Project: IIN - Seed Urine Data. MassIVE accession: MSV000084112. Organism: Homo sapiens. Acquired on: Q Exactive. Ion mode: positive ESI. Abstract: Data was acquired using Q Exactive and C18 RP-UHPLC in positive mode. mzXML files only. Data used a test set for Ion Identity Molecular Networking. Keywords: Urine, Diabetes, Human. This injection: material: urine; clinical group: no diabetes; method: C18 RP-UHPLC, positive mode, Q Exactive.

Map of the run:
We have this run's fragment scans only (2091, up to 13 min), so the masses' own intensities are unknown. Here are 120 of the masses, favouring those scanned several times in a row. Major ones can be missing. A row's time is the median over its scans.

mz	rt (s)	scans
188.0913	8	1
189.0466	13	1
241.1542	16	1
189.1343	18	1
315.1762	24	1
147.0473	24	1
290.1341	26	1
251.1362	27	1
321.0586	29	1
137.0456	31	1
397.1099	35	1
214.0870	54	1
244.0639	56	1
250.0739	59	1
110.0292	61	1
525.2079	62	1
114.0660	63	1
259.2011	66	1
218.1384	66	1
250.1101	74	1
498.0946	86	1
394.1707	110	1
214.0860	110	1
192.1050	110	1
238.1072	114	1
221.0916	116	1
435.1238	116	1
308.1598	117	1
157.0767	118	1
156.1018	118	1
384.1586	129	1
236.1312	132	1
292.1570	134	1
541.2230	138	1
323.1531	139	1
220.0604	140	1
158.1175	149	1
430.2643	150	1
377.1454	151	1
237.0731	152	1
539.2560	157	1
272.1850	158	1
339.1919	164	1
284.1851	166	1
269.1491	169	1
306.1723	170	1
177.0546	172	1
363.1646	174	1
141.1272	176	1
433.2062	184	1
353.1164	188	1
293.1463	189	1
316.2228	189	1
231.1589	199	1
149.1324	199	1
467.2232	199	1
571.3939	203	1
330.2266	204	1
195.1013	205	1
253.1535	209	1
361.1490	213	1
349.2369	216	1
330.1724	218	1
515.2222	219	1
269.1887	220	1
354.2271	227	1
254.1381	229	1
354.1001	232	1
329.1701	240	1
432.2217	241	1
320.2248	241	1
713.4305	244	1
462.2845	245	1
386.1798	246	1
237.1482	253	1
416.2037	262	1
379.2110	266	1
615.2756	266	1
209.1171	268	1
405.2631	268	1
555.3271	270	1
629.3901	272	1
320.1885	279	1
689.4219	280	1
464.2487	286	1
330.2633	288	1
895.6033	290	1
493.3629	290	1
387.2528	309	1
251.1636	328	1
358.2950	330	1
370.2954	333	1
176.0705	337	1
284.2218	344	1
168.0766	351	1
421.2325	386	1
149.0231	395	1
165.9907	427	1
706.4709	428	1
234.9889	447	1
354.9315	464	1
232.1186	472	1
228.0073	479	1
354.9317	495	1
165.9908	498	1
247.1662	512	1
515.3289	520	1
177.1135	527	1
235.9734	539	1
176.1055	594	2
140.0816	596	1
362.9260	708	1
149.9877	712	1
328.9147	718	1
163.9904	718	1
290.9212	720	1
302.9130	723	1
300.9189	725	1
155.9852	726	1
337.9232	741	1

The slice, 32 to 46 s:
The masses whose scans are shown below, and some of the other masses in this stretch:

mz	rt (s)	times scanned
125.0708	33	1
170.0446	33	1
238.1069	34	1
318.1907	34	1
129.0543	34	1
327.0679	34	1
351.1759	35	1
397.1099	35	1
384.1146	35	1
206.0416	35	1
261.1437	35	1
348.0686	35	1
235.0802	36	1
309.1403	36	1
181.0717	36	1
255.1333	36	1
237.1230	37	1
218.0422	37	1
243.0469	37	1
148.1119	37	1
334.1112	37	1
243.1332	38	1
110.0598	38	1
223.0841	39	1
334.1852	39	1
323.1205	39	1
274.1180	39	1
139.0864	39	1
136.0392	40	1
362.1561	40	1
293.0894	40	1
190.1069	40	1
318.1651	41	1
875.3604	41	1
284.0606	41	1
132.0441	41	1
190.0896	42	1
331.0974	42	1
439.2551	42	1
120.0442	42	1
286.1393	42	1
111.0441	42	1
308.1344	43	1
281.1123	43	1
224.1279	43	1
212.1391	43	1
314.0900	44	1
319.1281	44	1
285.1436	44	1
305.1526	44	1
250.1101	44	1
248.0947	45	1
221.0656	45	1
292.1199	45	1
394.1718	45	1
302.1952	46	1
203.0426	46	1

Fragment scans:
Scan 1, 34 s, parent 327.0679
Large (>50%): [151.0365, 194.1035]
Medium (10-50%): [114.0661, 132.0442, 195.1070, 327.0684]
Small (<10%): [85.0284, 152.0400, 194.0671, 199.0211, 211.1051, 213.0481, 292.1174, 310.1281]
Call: Likely formula C12H16O9 ([M+Na]+, ion C12H16NaO9+).

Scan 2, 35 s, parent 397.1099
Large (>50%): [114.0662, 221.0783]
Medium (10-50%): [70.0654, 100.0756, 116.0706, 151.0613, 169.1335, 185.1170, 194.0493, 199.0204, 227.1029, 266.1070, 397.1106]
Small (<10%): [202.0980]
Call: Precursor loses C6H8O6 to 221.0783. Low-mass fragments fit 169.1335 C9H17N2O+, 151.0613 C6H7N4O+, 116.0706 C5H10NO2+, 114.0662 C4H8N3O+, 100.0756 C5H10NO+, 70.0654 C4H8N+.

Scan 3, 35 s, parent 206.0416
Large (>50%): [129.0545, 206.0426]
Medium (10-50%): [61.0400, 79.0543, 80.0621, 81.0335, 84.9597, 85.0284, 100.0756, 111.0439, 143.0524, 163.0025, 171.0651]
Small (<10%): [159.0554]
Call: Low-mass fragments fit 129.0545 C6H9O3+, 111.0439 C6H7O2+, 85.0284 C4H5O2+, 81.0335 C5H5O+, 79.0543 C6H7+.

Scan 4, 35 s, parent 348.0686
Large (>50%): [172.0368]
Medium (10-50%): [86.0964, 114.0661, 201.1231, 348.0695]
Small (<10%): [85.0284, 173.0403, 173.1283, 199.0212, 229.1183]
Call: Likely formula C14H15NO8 ([M+Na]+, ion C14H15NNaO8+). (p = 0.86).
Candidates for C14H15NO8 [M+Na]+, with the chance of each:
  Dihyroxy-1H-indole glucuronide I, O=C(O)C1OC(Oc2cc3[nH]ccc3cc2O)C(O)C(O)C1O 0.08
  O=C1Nc2ccccc2C1OC1OC(C(=O)O)C(O)C(O)C1O (in silico) 0.05
  not listed 0.87
Fragment ions:
  m/z 172.0368 C8H7NNaO2+
  m/z 348.0695 precursor

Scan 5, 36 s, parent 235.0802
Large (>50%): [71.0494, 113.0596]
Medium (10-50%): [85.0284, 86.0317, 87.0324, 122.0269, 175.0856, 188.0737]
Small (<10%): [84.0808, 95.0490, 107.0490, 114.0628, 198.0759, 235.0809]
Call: Ranked ion formulas (unconfirmed): C9H15O7+, score 0.43. Low-mass fragments fit 113.0596 C6H9O2+, 107.0490 C7H7O+, 95.0490 C6H7O+, 85.0284 C4H5O2+, 84.0808 C5H10N+, 71.0494 C4H7O+.

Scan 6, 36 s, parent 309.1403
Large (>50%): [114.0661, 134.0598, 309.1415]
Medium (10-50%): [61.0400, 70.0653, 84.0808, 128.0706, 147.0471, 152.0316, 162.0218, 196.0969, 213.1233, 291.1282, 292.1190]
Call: Low-mass fragments fit 128.0706 C6H10NO2+, 114.0661 C4H8N3O+, 84.0808 C5H10N+, 70.0653 C4H8N+. Often a marker: 84.0808 (lysine or pipecolate immonium), 70.0653 (proline immonium); isomers are possible.

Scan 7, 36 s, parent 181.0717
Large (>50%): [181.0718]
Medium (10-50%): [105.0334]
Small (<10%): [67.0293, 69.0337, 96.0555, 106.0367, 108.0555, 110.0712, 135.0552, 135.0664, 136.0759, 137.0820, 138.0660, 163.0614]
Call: The ion is C7H9N4O2+. (p = 1.00).
Fragment ions:
  m/z 67.0293 C3H3N2+
  m/z 69.0337 C4H5O+
  m/z 96.0555 C4H6N3+
  m/z 108.0555 C5H6N3+
  m/z 110.0712 C5H8N3+
  m/z 135.0664 C6H7N4+
  m/z 137.0820 C6H9N4+
  m/z 138.0660 C6H8N3O+
  m/z 163.0614 C7H7N4O+
  m/z 181.0718 precursor

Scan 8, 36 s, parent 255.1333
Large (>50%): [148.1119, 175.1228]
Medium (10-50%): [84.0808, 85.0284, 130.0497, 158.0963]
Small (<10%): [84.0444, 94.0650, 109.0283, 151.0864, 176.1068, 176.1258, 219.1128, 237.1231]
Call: [M+H]+ of C12H18N2O4; best candidate, uncertain: pyrraline, NC(CCCCn1c(C=O)ccc1CO)C(=O)O. (p = 0.68).
Candidates for C12H18N2O4 [M+H]+, with the chance of each:
  pyrraline, NC(CCCCn1c(C=O)ccc1CO)C(=O)O 0.68
  NC(CCCCc1cc(CO)[nH]c1C=O)C(=O)O 0.04
  not listed 0.28
Fragment ions:
  m/z 84.0444 C4H6NO+
  m/z 84.0808 C5H10N+
  m/z 85.0284 C4H5O2+
  m/z 94.0650 C6H8N+
  m/z 109.0283 C6H5O2+
  m/z 130.0497 C5H8NO3+
  m/z 148.1119 C10H14N+
  m/z 151.0864 C8H11N2O+
  m/z 158.0963 C11H12N+
  m/z 175.1228 C11H15N2+
  m/z 176.1068 C11H14NO+
  m/z 219.1128 C12H15N2O2+
  m/z 237.1231 C12H17N2O3+

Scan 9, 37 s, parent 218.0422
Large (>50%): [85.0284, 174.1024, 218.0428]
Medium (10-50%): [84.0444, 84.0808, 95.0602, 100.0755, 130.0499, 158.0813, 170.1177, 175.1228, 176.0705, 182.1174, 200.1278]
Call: Low-mass fragments fit 130.0499 C5H8NO3+, 85.0284 C4H5O2+, 84.0444 C4H6NO+. Often a marker: 84.0444 (glutamate or glutamine fragment); isomers are possible.

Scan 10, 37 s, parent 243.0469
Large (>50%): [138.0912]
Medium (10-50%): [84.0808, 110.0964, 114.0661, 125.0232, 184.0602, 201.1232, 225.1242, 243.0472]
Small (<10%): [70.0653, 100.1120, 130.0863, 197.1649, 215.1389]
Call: Unassigned.

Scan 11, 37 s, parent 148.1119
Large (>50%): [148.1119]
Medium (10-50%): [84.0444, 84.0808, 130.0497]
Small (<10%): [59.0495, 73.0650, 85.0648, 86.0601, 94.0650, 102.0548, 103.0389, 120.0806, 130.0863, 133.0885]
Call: The ion is C10H14N+. A better scan would help confirm this.

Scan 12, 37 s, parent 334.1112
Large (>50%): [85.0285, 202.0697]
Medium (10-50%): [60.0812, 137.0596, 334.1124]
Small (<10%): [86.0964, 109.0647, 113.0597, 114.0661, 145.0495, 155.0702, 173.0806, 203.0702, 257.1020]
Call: Likely formula C12H17N5O5 ([M+Na]+, ion C12H17N5NaO5+). (p = 0.74).
Candidates for C12H17N5O5 [M+Na]+, with the chance of each:
  N2,N2-Dimethylguanosine, CN(C)c1nc2c(ncn2C2OC(CO)C(O)C2O)c(=O)[nH]1 0.23
  not listed 0.77
Fragment ions:
  m/z 60.0812 C3H10N+
  m/z 85.0285 C4H5O2+
  m/z 86.0964 C5H12N+
  m/z 109.0647 C7H9O+
  m/z 113.0597 C6H9O2+
  m/z 114.0661 C4H8N3O+
  m/z 137.0596 C8H9O2+
  m/z 145.0495 C6H9O4+
  m/z 155.0702 C8H11O3+
  m/z 202.0697 C7H9N5NaO+
  m/z 257.1020 C11H14N4NaO2+
  m/z 334.1124 precursor

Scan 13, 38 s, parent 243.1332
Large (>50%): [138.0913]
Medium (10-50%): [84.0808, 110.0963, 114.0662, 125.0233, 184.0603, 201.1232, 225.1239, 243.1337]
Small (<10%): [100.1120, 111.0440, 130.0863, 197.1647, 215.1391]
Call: Likely formula C11H18N2O4 ([M+H]+, ion C11H19N2O4+). (p = 0.78).
Candidates for C11H18N2O4 [M+H]+, with the chance of each:
  Naepl, CC(=O)NC(CCCCNC=CC=O)C(=O)O 0.43
  not listed 0.57
Fragment ions:
  m/z 84.0808 C5H10N+
  m/z 100.1120 C6H14N+
  m/z 110.0963 C7H12N+
  m/z 111.0440 C6H7O2+
  m/z 125.0233 C6H5O3+
  m/z 130.0863 C6H12NO2+
  m/z 138.0913 C8H12NO+
  m/z 184.0603 C8H10NO4+
  m/z 201.1232 C9H17N2O3+
  m/z 215.1391 C10H19N2O3+
  m/z 225.1239 C11H17N2O3+
  m/z 243.1337 precursor

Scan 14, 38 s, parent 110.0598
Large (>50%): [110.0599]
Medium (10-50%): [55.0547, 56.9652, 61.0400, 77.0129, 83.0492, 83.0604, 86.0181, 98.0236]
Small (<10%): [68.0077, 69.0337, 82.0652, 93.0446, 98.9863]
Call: Ion formula probably C6H8NO+.

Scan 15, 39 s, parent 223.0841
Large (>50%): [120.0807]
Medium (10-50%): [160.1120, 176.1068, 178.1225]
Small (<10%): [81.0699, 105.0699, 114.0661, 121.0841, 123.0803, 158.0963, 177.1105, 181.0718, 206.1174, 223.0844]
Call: Likely N-[3-(2-oxopyrrolidin-1-yl)propyl]acetamide, CC(=O)NCCCN1CCCC1=O (C9H16N2O2, [M+K]+). (p = 0.72). Likely class: Pyrrolidines. This ion alone may not settle the call.
Fragment ions:
  m/z 120.0807 C8H10N+
  m/z 123.0803 C8H11O+
  m/z 223.0844 precursor

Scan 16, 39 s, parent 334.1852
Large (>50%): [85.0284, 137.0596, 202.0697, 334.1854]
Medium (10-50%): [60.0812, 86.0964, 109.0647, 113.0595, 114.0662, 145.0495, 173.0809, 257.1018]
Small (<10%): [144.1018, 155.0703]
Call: Likely the lipid CAR 8:1;O3 (C15H27NO7, [M+H]+). (p = 0.78).
Fragment ions:
  m/z 60.0812 C3H10N+
  m/z 85.0284 C4H5O2+
  m/z 86.0964 C5H12N+
  m/z 109.0647 C7H9O+
  m/z 113.0595 C6H9O2+
  m/z 137.0596 C8H9O2+
  m/z 144.1018 C7H14NO2+
  m/z 145.0495 C6H9O4+
  m/z 155.0703 C8H11O3+
  m/z 173.0809 C8H13O4+
  m/z 257.1018 C12H17O6+
  m/z 334.1854 precursor

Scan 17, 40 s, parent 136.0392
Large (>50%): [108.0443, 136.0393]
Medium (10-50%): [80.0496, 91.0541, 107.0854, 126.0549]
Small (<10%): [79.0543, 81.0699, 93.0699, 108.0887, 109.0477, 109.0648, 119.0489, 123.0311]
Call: [M+H-H2O]+ of C7H7NO3; best candidate, uncertain: 5-Aminosalicylic acid, Nc1ccc(O)c(C(=O)O)c1. (p = 0.64).
Candidates for C7H7NO3 [M+H-H2O]+, with the chance of each:
  5-Aminosalicylic acid, Nc1ccc(O)c(C(=O)O)c1 0.64
  3-Hydroxyanthranilic acid, Nc1c(O)cccc1C(=O)O 0.06
  3-aminosalicylic acid, Nc1cccc(C(=O)O)c1O 0.04
  not listed 0.26
Fragment ions:
  m/z 80.0496 C5H6N+
  m/z 108.0443 C6H6NO+
  m/z 136.0393 precursor

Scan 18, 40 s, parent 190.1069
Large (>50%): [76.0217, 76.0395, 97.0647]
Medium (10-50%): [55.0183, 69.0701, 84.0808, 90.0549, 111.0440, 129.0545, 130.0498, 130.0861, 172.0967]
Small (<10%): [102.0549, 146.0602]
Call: The ion is C8H16NO4+. (p = 1.00). Likely class: Carboxylic acids and derivatives.
Fragment ions:
  m/z 55.0183 C3H3O+
  m/z 69.0701 C5H9+
  m/z 76.0395 C2H6NO2+
  m/z 84.0808 C5H10N+
  m/z 90.0549 C3H8NO2+
  m/z 97.0647 C6H9O+
  m/z 102.0549 C4H8NO2+
  m/z 111.0440 C6H7O2+
  m/z 129.0545 C6H9O3+
  m/z 130.0498 C5H8NO3+
  m/z 130.0861 C6H12NO2+
  m/z 172.0967 C8H14NO3+

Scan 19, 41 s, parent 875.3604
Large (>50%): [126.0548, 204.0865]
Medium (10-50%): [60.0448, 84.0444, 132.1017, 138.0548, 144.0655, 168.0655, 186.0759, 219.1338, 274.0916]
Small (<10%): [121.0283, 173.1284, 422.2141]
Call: Ion formula probably C34H59N4O22+. (p = 0.68).
Fragment ions:
  m/z 60.0448 C2H6NO+
  m/z 84.0444 C4H6NO+
  m/z 121.0283 C7H5O2+
  m/z 126.0548 C6H8NO2+
  m/z 132.1017 C6H14NO2+
  m/z 138.0548 C7H8NO2+
  m/z 144.0655 C6H10NO3+
  m/z 168.0655 C8H10NO3+
  m/z 173.1284 C8H17N2O2+
  m/z 186.0759 C8H12NO4+
  m/z 204.0865 C8H14NO5+
  m/z 219.1338 C9H19N2O4+
  m/z 274.0916 C11H16NO7+
  m/z 422.2141 C17H32N3O9+

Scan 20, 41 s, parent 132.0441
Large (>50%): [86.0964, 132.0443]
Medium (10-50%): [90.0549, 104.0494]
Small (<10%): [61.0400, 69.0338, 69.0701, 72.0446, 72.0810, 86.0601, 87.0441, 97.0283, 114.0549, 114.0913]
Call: The ion is C8H6NO+. This ion alone may not settle the call. Some main peaks are unassigned, so the spectrum may be mixed.

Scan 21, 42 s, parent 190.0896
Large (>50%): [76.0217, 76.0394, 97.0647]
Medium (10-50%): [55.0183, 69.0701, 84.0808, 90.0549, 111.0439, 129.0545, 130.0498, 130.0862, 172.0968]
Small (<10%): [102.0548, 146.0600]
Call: Ion formula probably C8H16NO2S+. (p = 0.81).
Fragment ions:
  m/z 55.0183 C3H3O+
  m/z 69.0701 C5H9+
  m/z 76.0217 C2H6NS+
  m/z 76.0394 C2H6NO2+
  m/z 84.0808 C5H10N+
  m/z 90.0549 C3H8NO2+
  m/z 97.0647 C6H9O+
  m/z 102.0548 C4H8NO2+
  m/z 111.0439 C6H7O2+
  m/z 130.0862 C6H12NO2+

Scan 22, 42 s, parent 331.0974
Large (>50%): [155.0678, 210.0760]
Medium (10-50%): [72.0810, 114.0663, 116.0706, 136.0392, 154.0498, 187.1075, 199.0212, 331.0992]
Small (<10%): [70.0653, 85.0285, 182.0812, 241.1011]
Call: Ion formula probably C12H20NaO9+. A better scan would help confirm this. Some main peaks are unassigned, so the spectrum may be mixed.

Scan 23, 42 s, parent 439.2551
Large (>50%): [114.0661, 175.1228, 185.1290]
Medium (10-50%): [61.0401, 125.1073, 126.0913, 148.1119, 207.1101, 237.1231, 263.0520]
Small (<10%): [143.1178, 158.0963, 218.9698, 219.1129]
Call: Low-mass fragments fit 158.0963 C11H12N+, 148.1119 C10H14N+, 143.1178 C7H15N2O+, 126.0913 C7H12NO+, 125.1073 C7H13N2+, 114.0661 C4H8N3O+.

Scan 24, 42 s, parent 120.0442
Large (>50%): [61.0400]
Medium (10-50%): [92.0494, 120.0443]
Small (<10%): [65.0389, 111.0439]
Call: Likely formula C7H5NO ([M+H]+, ion C7H6NO+). Some main peaks are unassigned, so the spectrum may be mixed.

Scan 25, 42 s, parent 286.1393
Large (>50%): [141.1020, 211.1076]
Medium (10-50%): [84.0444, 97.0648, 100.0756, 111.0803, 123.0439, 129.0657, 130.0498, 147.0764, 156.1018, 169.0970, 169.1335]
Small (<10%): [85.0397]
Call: Likely formula C12H19N3O5 ([M+H]+, ion C12H20N3O5+). (p = 0.76).
Fragment ions:
  m/z 84.0444 C4H6NO+
  m/z 85.0397 C3H5N2O+
  m/z 97.0648 C6H9O+
  m/z 100.0756 C5H10NO+
  m/z 111.0803 C7H11O+
  m/z 123.0439 C7H7O2+
  m/z 129.0657 C5H9N2O2+
  m/z 130.0498 C5H8NO3+
  m/z 141.1020 C7H13N2O+
  m/z 147.0764 C5H11N2O3+
  m/z 156.1018 C8H14NO2+
  m/z 169.0970 C8H13N2O2+
  m/z 169.1335 C9H17N2O+
  m/z 211.1076 C10H15N2O3+

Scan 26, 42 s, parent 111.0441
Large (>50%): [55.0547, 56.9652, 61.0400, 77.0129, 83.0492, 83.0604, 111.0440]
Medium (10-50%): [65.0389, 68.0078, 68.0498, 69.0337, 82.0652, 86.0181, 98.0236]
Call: Likely formula C6H6O2 ([M+H]+, ion C6H7O2+).

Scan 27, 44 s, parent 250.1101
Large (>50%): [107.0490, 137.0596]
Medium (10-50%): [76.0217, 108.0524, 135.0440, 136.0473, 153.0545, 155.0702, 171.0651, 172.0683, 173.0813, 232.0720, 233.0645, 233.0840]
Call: Ranked ion formulas (unconfirmed): C10H20NO4S+, score 0.66. Top candidate: [M+H]+ of C10H19NO4S. Under C10H20NO4S+: fragment formulas: 233.0840 C10H17O4S+, 173.0813 C8H13O4+, 171.0651 C8H11O4+, 155.0702 C8H11O3+, 153.0545 C8H9O3+, 137.0596 C8H9O2+, 135.0440 C8H7O2+, 107.0490 C7H7O+, 76.0217 C2H6NS+. Precursor loses NH3 to 233.0840.

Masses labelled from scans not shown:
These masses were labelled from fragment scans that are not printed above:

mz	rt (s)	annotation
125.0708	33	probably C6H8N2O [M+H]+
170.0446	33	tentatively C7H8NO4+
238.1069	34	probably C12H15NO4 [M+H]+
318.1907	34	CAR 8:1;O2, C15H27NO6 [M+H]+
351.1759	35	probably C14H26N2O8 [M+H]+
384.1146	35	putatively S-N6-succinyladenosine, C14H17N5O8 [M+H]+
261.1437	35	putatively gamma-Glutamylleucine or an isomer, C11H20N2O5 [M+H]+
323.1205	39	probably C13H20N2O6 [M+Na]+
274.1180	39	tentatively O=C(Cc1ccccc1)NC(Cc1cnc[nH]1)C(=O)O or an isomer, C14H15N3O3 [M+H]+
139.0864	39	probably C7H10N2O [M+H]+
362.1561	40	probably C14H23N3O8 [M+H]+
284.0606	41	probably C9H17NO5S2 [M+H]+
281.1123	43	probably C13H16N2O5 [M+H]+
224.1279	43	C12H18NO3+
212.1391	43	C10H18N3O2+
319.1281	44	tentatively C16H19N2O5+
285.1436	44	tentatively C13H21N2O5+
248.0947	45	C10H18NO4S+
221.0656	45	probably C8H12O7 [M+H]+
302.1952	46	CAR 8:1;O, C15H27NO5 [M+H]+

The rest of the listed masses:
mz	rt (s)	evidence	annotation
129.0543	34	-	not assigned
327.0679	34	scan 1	probably C12H16O9 [M+Na]+
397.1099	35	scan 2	not assigned
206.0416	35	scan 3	not assigned
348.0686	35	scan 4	probably C14H15NO8 [M+Na]+
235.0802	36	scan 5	not assigned
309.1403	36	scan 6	not assigned
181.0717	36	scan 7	C7H9N4O2+
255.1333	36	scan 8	tentatively pyrraline, C12H18N2O4 [M+H]+
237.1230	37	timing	probably [M+H-H2O]+ of the molecule that gives 255.1333 (tentatively pyrraline)
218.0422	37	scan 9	not assigned
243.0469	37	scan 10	not assigned
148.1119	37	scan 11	probably C10H14N+
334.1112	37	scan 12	probably C12H17N5O5 [M+Na]+
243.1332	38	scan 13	probably C11H18N2O4 [M+H]+
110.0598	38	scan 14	tentatively C6H8NO+
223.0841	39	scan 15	likely N-[3-(2-oxopyrrolidin-1-yl)propyl]acetamide, C9H16N2O2 [M+K]+
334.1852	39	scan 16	likely CAR 8:1;O3, C15H27NO7 [M+H]+
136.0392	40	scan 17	tentatively 5-Aminosalicylic acid, C7H7NO3 [M+H-H2O]+
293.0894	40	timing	probably [M+K]+ of the molecule that gives 255.1333 (tentatively pyrraline)
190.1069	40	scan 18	C8H16NO4+
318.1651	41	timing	probably [M+NH4]+ of the molecule that gives 323.1205 (C13H20N2O6)
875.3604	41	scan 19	tentatively C34H59N4O22+
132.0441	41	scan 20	probably C8H6NO+ (the spectrum may be mixed)
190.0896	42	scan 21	tentatively C8H16NO2S+
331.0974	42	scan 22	tentatively C12H20NaO9+ (the spectrum may be mixed)
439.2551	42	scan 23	not assigned
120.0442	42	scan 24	probably C7H5NO [M+H]+ (the spectrum may be mixed)
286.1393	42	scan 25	probably C12H19N3O5 [M+H]+
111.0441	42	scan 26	probably C6H6O2 [M+H]+
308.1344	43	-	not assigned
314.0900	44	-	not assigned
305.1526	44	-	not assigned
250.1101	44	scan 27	not assigned
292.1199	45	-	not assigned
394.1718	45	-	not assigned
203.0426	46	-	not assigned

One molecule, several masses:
- At 36 s, 3 masses probably come from one molecule, tentatively pyrraline (C12H18N2O4): 255.1333 [M+H]+, 293.0894 [M+K]+ and 237.1230 [M+H-H2O]+.
- At 39 s, 2 masses probably come from one molecule, C13H20N2O6: 323.1205 [M+Na]+ and 318.1651 [M+NH4]+.